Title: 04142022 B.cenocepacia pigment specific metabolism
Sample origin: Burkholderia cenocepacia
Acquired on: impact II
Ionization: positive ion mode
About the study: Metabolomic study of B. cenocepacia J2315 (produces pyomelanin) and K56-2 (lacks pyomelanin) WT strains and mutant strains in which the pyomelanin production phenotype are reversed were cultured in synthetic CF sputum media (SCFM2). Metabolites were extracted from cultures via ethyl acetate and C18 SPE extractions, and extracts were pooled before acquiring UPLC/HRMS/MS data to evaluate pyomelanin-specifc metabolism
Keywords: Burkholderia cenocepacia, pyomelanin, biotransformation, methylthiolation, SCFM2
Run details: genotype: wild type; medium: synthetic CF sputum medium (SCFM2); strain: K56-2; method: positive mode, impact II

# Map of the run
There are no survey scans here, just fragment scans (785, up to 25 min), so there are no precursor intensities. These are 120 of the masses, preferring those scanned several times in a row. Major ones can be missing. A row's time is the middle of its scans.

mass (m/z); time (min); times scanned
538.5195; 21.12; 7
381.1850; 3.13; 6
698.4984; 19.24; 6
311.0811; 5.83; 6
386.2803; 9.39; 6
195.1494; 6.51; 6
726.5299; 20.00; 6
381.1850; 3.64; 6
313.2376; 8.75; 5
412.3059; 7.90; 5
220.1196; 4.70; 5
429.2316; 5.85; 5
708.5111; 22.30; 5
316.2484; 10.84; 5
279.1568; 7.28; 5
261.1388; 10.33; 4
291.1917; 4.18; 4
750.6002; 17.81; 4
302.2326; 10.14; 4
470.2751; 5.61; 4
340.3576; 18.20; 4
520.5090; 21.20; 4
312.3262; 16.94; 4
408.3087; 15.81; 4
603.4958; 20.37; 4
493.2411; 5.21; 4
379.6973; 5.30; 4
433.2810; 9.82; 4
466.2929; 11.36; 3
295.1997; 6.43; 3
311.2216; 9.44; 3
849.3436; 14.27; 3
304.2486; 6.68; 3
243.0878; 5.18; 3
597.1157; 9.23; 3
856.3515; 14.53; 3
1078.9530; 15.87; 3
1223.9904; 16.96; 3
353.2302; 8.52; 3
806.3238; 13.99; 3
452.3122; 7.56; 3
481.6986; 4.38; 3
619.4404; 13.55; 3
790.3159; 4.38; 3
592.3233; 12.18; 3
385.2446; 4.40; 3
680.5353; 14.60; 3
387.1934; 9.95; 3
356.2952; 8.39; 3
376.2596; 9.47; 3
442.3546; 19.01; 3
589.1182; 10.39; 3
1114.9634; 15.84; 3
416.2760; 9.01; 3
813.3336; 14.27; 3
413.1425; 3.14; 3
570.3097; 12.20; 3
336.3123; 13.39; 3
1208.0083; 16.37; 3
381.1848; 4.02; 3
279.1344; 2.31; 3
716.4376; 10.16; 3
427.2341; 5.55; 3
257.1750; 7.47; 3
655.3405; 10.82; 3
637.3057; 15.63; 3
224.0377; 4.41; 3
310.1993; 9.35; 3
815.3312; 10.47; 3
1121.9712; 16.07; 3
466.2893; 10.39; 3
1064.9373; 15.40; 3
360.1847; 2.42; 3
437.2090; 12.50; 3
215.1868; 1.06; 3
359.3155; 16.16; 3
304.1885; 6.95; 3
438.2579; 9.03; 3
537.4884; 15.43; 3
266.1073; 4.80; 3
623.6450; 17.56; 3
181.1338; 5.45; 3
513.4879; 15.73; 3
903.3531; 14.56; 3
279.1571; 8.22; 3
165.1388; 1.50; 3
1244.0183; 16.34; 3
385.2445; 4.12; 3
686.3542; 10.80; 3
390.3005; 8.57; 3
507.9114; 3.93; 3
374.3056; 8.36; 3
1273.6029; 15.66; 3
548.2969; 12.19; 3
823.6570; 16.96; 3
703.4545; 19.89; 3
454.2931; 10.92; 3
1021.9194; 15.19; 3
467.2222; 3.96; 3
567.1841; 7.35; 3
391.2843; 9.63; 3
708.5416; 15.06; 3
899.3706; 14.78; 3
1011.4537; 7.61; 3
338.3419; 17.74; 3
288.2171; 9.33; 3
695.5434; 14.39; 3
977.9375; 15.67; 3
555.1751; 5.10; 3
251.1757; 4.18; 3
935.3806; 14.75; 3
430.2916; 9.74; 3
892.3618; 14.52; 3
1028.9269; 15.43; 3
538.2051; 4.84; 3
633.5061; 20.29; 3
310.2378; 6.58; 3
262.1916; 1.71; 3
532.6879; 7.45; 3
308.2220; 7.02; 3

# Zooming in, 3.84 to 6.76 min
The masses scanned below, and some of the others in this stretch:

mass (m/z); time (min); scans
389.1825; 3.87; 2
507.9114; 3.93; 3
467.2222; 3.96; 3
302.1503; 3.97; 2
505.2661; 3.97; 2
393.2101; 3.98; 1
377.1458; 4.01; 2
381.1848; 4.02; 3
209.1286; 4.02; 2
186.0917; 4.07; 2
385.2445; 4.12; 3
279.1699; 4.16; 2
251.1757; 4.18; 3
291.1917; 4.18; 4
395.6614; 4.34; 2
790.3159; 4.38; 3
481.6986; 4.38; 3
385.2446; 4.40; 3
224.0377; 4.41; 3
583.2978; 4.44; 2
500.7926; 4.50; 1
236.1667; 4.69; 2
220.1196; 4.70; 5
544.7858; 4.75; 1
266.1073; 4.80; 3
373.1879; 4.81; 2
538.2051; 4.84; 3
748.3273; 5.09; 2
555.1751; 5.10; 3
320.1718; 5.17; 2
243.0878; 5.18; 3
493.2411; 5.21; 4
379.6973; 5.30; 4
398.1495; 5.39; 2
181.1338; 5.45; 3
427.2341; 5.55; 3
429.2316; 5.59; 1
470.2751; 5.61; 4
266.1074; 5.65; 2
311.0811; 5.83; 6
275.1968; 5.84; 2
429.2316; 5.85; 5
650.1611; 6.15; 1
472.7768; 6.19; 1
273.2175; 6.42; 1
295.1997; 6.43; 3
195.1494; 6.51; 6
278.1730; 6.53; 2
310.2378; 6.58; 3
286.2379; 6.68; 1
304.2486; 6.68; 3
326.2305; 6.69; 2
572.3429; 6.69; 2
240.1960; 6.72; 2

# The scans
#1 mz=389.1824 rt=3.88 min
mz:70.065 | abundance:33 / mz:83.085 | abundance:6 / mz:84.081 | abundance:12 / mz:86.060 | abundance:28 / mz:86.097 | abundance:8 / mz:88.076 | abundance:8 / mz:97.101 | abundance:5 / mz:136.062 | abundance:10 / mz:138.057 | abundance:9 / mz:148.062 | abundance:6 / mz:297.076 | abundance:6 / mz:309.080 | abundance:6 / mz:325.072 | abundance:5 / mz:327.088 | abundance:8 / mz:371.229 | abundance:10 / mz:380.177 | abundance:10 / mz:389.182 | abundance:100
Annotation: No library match. No confident formula. Low-mass fragments fit 148.062 C6H6N5+, 136.062 C5H6N5+, 97.101 C7H13+, 88.076 C4H10NO+, 86.097 C5H12N+, 86.060 C4H8NO+, 83.085 C6H11+, 70.065 C4H8N+. Commonly read as 136.062 (protonated adenine), 86.097 (leucine or isoleucine immonium), 70.065 (proline immonium), though other structures fit.

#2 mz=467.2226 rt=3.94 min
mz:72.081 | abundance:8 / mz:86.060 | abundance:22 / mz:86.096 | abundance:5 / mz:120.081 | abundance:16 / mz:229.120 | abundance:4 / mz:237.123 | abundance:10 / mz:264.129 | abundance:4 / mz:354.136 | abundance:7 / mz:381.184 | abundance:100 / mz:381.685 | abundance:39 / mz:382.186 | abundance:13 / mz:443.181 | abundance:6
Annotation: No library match. No confident formula. Low-mass fragments fit 120.081 C8H10N+, 86.060 C4H8NO+, 72.081 C4H10N+. Commonly read as 120.081 (phenylalanine immonium), though other structures fit.

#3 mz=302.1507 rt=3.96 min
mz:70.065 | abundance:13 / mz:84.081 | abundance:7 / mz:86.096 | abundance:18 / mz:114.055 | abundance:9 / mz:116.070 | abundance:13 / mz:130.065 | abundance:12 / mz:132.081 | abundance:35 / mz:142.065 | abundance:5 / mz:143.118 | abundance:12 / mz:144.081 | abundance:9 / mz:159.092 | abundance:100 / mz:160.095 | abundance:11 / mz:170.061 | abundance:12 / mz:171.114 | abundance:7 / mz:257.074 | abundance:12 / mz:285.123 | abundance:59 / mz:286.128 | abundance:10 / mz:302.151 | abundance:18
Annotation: [M+H]+ of C16H19N3O3; probably trp-pro, NC(Cc1c[nH]c2ccccc12)C(=O)N1CCCC1C(=O)O or a near isomer. (p = 0.83). Likely class: Carboxylic acids and derivatives.
Assigned peaks: m/z 302.151 C16H20N3O3+ precursor; m/z 285.123 C16H17N2O3+; m/z 170.061 C11H8NO+; m/z 159.092 C10H11N2+; m/z 144.081 C10H10N+; m/z 143.118 C7H15N2O+; m/z 142.065 C10H8N+; m/z 132.081 C9H10N+; m/z 130.065 C9H8N+; m/z 116.070 C5H10NO2+; m/z 114.055 C5H8NO2+; m/z 86.096 C5H12N+; m/z 84.081 C5H10N+; m/z 70.065 C4H8N+

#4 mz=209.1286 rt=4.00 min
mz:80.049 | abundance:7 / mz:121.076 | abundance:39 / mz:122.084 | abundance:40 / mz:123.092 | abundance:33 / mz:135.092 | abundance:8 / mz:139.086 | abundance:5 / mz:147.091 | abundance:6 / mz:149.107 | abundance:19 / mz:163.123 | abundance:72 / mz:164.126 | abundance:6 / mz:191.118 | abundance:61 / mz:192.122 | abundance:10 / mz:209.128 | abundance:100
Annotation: Ion formula probably C11H17N2O2+. The call may need more than this one scan. (p = 0.64).
Assigned peaks: m/z 209.128 C11H17N2O2+ precursor; m/z 191.118 C11H15N2O+; m/z 163.123 C10H15N2+; m/z 149.107 C9H13N2+; m/z 147.091 C9H11N2+; m/z 139.086 C7H11N2O+; m/z 135.092 C8H11N2+; m/z 123.092 C7H11N2+; m/z 122.084 C7H10N2+•; m/z 121.076 C7H9N2+; m/z 80.049 C5H6N+

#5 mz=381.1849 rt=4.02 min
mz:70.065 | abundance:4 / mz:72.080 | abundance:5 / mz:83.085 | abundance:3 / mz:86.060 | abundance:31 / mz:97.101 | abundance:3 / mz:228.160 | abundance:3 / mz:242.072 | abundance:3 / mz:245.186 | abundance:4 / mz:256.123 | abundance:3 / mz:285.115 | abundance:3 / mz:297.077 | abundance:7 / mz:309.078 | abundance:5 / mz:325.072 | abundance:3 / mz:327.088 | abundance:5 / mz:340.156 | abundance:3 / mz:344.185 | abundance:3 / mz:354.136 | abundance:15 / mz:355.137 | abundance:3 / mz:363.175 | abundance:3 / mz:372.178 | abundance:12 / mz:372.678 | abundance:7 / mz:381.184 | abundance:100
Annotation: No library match. No confident formula. Low-mass fragments fit 97.101 C7H13+, 86.060 C4H8NO+, 83.085 C6H11+, 72.080 C4H10N+, 70.065 C4H8N+.

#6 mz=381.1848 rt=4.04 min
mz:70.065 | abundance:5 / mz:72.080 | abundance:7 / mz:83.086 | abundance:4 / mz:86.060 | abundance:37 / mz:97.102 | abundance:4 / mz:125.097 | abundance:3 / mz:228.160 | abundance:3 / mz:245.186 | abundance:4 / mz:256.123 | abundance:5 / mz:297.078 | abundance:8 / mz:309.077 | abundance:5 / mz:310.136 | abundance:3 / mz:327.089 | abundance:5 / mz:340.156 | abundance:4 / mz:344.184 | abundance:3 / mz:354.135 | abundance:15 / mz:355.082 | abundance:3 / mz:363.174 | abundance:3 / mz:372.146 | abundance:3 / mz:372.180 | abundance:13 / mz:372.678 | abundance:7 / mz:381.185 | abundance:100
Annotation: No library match. No confident formula. Low-mass fragments fit 97.102 C7H13+, 86.060 C4H8NO+, 83.086 C6H11+, 72.080 C4H10N+, 70.065 C4H8N+.

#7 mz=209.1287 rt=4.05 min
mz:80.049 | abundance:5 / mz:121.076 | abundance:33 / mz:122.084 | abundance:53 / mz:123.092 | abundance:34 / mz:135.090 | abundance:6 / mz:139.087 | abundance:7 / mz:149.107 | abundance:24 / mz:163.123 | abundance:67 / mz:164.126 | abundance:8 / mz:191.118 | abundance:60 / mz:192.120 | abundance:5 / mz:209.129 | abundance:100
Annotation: Ion formula probably C11H17N2O2+. The call may need more than this one scan. (p = 0.64).
Assigned peaks: m/z 209.129 C11H17N2O2+ precursor; m/z 191.118 C11H15N2O+; m/z 163.123 C10H15N2+; m/z 149.107 C9H13N2+; m/z 139.087 C7H11N2O+; m/z 123.092 C7H11N2+; m/z 122.084 C7H10N2+•; m/z 121.076 C7H9N2+; m/z 80.049 C5H6N+

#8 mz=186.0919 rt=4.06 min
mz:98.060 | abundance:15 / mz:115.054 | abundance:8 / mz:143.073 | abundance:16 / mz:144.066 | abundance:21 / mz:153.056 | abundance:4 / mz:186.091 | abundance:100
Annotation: Likely formula C12H11NO ([M+H]+, ion C12H12NO+). A better scan would help confirm this. (p = 0.83).
Assigned peaks: m/z 186.091 C12H12NO+ precursor; m/z 143.073 C10H9N+•; m/z 115.054 C9H7+; m/z 98.060 C5H8NO+

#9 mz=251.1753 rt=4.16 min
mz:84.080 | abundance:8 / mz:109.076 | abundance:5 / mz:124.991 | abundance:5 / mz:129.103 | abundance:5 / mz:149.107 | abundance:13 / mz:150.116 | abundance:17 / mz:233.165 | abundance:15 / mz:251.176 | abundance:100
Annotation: Composition C14H23N2O2+; not identified further. (p = 0.94).
Assigned peaks: m/z 251.176 C14H23N2O2+ precursor; m/z 233.165 C14H21N2O+; m/z 150.116 C9H14N2+•; m/z 149.107 C9H13N2+; m/z 129.103 C6H13N2O+; m/z 109.076 C6H9N2+; m/z 84.080 C5H10N+

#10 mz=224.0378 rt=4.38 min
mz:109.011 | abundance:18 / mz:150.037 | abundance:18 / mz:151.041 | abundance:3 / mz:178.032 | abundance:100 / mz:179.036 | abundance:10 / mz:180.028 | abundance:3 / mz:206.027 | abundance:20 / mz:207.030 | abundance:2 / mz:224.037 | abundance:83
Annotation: Likely formula C10H9NO3S ([M+H]+, ion C10H10NO3S+). (p = 0.99).
Ranked candidates for C10H9NO3S [M+H]+: 10% 2-(2-oxo-1,3-benzothiazol-3-yl)propanoic acid, CC(C(=O)O)n1c(=O)sc2ccccc21; 4% 2-(3-oxo-1,2-benzothiazol-2-yl)propanoic acid, CC(C(=O)O)n1sc2ccccc2c1=O; 86% not listed
Assigned peaks: m/z 224.037 C10H10NO3S+ precursor; m/z 206.027 C10H8NO2S+; m/z 178.032 C9H8NOS+; m/z 150.037 C8H8NS+; m/z 109.011 C6H5S+

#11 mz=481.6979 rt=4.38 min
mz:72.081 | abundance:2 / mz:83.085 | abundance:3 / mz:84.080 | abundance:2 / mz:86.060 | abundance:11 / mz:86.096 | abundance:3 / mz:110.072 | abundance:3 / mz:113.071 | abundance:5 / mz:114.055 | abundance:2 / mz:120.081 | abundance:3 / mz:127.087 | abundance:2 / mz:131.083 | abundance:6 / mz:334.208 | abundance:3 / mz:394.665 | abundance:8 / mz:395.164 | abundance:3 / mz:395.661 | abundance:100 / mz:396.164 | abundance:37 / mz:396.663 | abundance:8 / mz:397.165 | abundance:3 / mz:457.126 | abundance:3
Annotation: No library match. No confident formula. Low-mass fragments fit 113.071 C5H9N2O+, 86.060 C4H8NO+.

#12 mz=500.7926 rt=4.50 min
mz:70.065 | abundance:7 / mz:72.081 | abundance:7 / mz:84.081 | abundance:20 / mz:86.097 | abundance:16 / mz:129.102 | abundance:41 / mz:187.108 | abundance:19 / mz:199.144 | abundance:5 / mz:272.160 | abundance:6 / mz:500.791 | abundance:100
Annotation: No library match. No confident formula. Low-mass fragments fit 129.102 C6H13N2O+, 86.097 C5H12N+, 84.081 C5H10N+, 72.081 C4H10N+, 70.065 C4H8N+. Commonly read as 86.097 (leucine or isoleucine immonium), 84.081 (lysine or pipecolate immonium), 70.065 (proline immonium), though other structures fit.

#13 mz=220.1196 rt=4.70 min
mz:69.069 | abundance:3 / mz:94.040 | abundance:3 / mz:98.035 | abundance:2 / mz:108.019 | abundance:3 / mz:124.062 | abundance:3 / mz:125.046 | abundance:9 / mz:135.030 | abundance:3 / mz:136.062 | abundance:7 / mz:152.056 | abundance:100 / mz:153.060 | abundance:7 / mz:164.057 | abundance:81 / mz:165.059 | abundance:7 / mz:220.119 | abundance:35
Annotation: Likely formula C10H13N5O ([M+H]+, ion C10H14N5O+). (p = 0.98).
Ranked candidates for C10H13N5O [M+H]+: 42% 8-oxo-isopentenyladenine, CC(C)=CCNc1ncnc2[nH]c(=O)[nH]c12; 18% 6-(3-methylbut-2-enylimino)-3,5-dihydropurin-2-one, CC(C)=CCN=C1NC(=O)NC2=NC=NC21; 40% not listed
Assigned peaks: m/z 220.119 C10H14N5O+ precursor; m/z 164.057 C6H6N5O+; m/z 152.056 C5H6N5O+; m/z 136.062 C5H6N5+; m/z 125.046 C4H5N4O+

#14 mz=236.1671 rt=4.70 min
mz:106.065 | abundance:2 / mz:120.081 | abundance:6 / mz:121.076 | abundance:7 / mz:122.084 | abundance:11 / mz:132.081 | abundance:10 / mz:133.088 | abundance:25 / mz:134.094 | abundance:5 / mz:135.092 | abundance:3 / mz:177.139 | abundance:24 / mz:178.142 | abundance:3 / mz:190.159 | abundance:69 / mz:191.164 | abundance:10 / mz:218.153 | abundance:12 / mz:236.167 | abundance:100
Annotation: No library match. No confident formula.

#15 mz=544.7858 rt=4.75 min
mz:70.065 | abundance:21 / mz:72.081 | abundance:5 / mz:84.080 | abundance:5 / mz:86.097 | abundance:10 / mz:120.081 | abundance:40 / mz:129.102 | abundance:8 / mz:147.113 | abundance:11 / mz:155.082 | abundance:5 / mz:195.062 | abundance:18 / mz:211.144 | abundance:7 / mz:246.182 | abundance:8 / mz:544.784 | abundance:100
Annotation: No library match. No confident formula. Low-mass fragments fit 155.082 C7H11N2O2+, 147.113 C6H15N2O2+, 129.102 C6H13N2O+, 120.081 C8H10N+, 86.097 C5H12N+, 72.081 C4H10N+, 70.065 C4H8N+. Commonly read as 120.081 (phenylalanine immonium), 86.097 (leucine or isoleucine immonium), 70.065 (proline immonium), though other structures fit.

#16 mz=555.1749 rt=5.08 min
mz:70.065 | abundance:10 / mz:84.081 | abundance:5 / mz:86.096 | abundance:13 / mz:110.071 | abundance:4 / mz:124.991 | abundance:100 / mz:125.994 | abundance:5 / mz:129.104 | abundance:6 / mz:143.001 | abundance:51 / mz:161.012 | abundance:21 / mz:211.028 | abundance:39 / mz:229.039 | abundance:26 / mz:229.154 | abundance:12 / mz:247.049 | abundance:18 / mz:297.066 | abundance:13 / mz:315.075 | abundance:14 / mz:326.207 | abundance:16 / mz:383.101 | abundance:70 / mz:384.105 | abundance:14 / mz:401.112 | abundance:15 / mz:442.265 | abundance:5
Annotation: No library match. No confident formula. Low-mass fragments fit 86.096 C5H12N+, 70.065 C4H8N+.

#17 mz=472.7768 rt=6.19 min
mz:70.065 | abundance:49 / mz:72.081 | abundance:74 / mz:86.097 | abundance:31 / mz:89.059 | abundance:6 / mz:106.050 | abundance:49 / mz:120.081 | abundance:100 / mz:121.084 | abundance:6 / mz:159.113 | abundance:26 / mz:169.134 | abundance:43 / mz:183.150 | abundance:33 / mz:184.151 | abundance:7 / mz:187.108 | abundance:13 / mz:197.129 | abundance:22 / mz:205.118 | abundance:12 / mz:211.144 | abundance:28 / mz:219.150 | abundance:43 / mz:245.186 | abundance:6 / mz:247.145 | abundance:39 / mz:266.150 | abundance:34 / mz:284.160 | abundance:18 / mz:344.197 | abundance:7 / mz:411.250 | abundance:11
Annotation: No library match. No confident formula. Low-mass fragments fit 169.134 C9H17N2O+, 159.113 C7H15N2O2+, 120.081 C8H10N+, 106.050 C3H8NO3+, 89.059 C4H9O2+, 86.097 C5H12N+, 72.081 C4H10N+, 70.065 C4H8N+. Commonly read as 120.081 (phenylalanine immonium), 86.097 (leucine or isoleucine immonium), 70.065 (proline immonium), though other structures fit.

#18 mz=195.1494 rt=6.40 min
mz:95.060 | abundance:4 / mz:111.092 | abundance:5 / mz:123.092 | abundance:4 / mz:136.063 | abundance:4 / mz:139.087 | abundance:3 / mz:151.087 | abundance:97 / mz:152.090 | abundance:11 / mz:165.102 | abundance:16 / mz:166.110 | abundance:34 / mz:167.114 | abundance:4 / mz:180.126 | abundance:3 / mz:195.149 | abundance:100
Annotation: Composition C11H19N2O+; not identified further. (p = 1.00).
Assigned peaks: m/z 195.149 C11H19N2O+ precursor; m/z 166.110 C9H14N2O+•; m/z 165.102 C9H13N2O+; m/z 151.087 C8H11N2O+; m/z 123.092 C7H11N2+; m/z 111.092 C6H11N2+; m/z 95.060 C5H7N2+

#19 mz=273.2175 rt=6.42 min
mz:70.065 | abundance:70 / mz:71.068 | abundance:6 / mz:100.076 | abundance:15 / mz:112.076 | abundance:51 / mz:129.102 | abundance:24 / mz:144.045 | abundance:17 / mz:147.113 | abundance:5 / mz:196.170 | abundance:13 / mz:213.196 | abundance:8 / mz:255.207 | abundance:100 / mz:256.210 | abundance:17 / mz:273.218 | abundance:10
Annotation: Likely formula C14H28N2O3 ([M+H]+, ion C14H29N2O3+). (p = 0.87). Likely class: Carboxylic acids and derivatives.
Assigned peaks: m/z 273.218 C14H29N2O3+ precursor; m/z 255.207 C14H27N2O2+; m/z 213.196 C12H25N2O+; m/z 196.170 C12H22NO+; m/z 147.113 C6H15N2O2+; m/z 129.102 C6H13N2O+; m/z 112.076 C6H10NO+; m/z 100.076 C5H10NO+; m/z 70.065 C4H8N+

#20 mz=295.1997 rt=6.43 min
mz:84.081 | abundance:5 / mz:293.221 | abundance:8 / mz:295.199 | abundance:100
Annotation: Comes out with scan 19, and together they fit one molecule, C14H28N2O3, as [M+H]+ there and [M+Na]+ here. The ion is then C14H28N2NaO3+.

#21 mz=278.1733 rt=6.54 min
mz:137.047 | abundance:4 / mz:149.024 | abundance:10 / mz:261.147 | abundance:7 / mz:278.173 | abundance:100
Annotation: Ion formula probably C14H25NNaO3+. A better scan would help confirm this.

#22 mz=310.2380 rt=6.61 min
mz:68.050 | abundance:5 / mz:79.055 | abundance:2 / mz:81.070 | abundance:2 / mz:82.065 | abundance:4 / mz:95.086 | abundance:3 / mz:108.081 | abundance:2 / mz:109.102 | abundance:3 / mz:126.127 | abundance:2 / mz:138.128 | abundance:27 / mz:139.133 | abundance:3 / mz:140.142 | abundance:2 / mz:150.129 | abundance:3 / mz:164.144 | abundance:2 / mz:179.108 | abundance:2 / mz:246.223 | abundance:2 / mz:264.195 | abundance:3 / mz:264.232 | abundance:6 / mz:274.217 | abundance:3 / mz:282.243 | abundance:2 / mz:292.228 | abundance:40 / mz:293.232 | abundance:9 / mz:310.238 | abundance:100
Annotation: Composition C18H32NO3+; not identified further. (p = 0.99).
Assigned peaks: m/z 310.238 C18H32NO3+ precursor; m/z 292.228 C18H30NO2+; m/z 282.243 C17H32NO2+; m/z 274.217 C18H28NO+; m/z 264.232 C17H30NO+; m/z 264.195 C16H26NO2+; m/z 164.144 C11H18N+; m/z 140.142 C9H18N+; m/z 138.128 C9H16N+; m/z 109.102 C8H13+; m/z 108.081 C7H10N+; m/z 95.086 C7H11+; m/z 82.065 C5H8N+; m/z 81.070 C6H9+; m/z 79.055 C6H7+; m/z 68.050 C4H6N+

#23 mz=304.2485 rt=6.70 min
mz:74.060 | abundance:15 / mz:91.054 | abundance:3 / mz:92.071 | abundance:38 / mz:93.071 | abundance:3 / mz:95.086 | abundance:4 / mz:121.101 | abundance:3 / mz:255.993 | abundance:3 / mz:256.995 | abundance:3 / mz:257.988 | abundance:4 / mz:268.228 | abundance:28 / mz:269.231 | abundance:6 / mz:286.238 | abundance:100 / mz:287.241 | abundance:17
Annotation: Likely formula C16H33NO4 ([M+H]+, ion C16H34NO4+). (p = 0.97).
Assigned peaks: m/z 286.238 C16H32NO3+; m/z 95.086 C7H11+; m/z 92.071 C3H10NO2+; m/z 74.060 C3H8NO+

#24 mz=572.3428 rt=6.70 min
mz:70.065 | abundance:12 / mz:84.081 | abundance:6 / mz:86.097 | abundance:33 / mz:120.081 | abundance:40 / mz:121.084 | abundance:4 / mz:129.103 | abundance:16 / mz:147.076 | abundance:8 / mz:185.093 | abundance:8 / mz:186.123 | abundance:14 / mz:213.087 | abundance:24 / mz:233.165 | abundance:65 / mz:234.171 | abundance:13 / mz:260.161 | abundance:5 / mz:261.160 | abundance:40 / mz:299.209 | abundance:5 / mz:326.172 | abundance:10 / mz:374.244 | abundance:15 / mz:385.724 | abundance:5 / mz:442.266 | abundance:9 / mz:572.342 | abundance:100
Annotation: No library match. No confident formula. Low-mass fragments fit 147.076 C5H11N2O3+, 129.103 C6H13N2O+, 120.081 C8H10N+, 86.097 C5H12N+, 84.081 C5H10N+, 70.065 C4H8N+. Commonly read as 120.081 (phenylalanine immonium), 86.097 (leucine or isoleucine immonium), 70.065 (proline immonium), though other structures fit.

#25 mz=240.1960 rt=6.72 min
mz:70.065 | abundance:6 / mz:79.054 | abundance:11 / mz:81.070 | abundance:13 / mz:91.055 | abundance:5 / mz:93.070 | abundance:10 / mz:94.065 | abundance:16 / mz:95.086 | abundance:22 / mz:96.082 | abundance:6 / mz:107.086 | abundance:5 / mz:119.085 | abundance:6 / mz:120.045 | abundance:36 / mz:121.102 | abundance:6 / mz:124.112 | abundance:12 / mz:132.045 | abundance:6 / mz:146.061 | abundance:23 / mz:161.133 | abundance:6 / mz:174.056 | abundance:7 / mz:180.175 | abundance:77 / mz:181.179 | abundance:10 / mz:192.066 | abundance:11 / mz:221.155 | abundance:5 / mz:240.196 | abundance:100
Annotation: Ion formula probably C14H26NO2+. (p = 0.54).
Assigned peaks: m/z 240.196 C14H26NO2+ precursor; m/z 180.175 C12H22N+; m/z 161.133 C12H17+; m/z 124.112 C8H14N+; m/z 121.102 C9H13+; m/z 119.085 C9H11+; m/z 107.086 C8H11+; m/z 96.082 C6H10N+; m/z 95.086 C7H11+; m/z 94.065 C6H8N+; m/z 93.070 C7H9+; m/z 91.055 C7H7+; m/z 81.070 C6H9+; m/z 79.054 C6H7+; m/z 70.065 C4H8N+

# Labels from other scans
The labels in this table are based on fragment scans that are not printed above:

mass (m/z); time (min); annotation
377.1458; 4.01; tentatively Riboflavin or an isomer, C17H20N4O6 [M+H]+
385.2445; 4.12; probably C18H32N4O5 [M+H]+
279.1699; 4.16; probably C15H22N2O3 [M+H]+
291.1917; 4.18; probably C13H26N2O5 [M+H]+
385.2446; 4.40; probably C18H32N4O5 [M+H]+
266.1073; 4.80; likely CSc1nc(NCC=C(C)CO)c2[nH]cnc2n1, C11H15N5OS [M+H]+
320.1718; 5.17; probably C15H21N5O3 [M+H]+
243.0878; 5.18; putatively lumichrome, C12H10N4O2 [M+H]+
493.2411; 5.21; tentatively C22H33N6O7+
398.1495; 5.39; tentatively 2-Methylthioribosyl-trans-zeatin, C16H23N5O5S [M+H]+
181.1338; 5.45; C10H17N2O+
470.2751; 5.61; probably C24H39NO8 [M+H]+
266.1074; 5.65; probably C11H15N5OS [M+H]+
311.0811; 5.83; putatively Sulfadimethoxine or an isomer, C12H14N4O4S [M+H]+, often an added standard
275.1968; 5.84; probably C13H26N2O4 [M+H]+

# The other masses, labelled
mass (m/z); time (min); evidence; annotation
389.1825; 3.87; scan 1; unassigned
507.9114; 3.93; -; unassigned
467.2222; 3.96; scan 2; unassigned
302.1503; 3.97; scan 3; likely trp-pro or an isomer, C16H19N3O3 [M+H]+
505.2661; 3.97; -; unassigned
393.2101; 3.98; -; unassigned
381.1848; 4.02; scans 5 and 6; unassigned
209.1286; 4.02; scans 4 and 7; tentatively C11H17N2O2+
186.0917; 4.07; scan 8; probably C12H11NO [M+H]+
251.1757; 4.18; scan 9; C14H23N2O2+
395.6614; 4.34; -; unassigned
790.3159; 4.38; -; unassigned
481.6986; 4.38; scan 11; unassigned
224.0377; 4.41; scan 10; probably C10H9NO3S [M+H]+
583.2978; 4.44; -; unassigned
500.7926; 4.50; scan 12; unassigned
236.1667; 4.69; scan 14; unassigned
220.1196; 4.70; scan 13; probably C10H13N5O [M+H]+
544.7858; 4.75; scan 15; unassigned
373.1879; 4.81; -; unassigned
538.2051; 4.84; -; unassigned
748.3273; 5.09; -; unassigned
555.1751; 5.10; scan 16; unassigned
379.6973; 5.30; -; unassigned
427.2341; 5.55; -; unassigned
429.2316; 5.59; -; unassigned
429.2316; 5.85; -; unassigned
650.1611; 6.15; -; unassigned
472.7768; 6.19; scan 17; unassigned
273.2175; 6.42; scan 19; probably C14H28N2O3 [M+H]+
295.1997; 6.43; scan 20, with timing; probably [M+Na]+ of the molecule that gives 273.2175 (C14H28N2O3)
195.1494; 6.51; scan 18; C11H19N2O+
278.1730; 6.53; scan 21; tentatively C14H25NNaO3+
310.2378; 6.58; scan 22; C18H32NO3+
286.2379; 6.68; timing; probably [M+H-H2O]+ of the molecule that gives 304.2486 (C16H33NO4)
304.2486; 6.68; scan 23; probably C16H33NO4 [M+H]+
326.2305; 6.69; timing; probably [M+Na]+ of the molecule that gives 304.2486 (C16H33NO4)
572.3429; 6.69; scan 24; unassigned
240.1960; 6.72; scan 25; tentatively C14H26NO2+

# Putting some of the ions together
- At 6.42 min, 2 masses probably come from one molecule, C14H28N2O3: 273.2175 [M+H]+ and 295.1997 [M+Na]+.
- At 6.68 min, 3 masses probably come from one molecule, C16H33NO4: 304.2486 [M+H]+, 326.2305 [M+Na]+ and 286.2379 [M+H-H2O]+.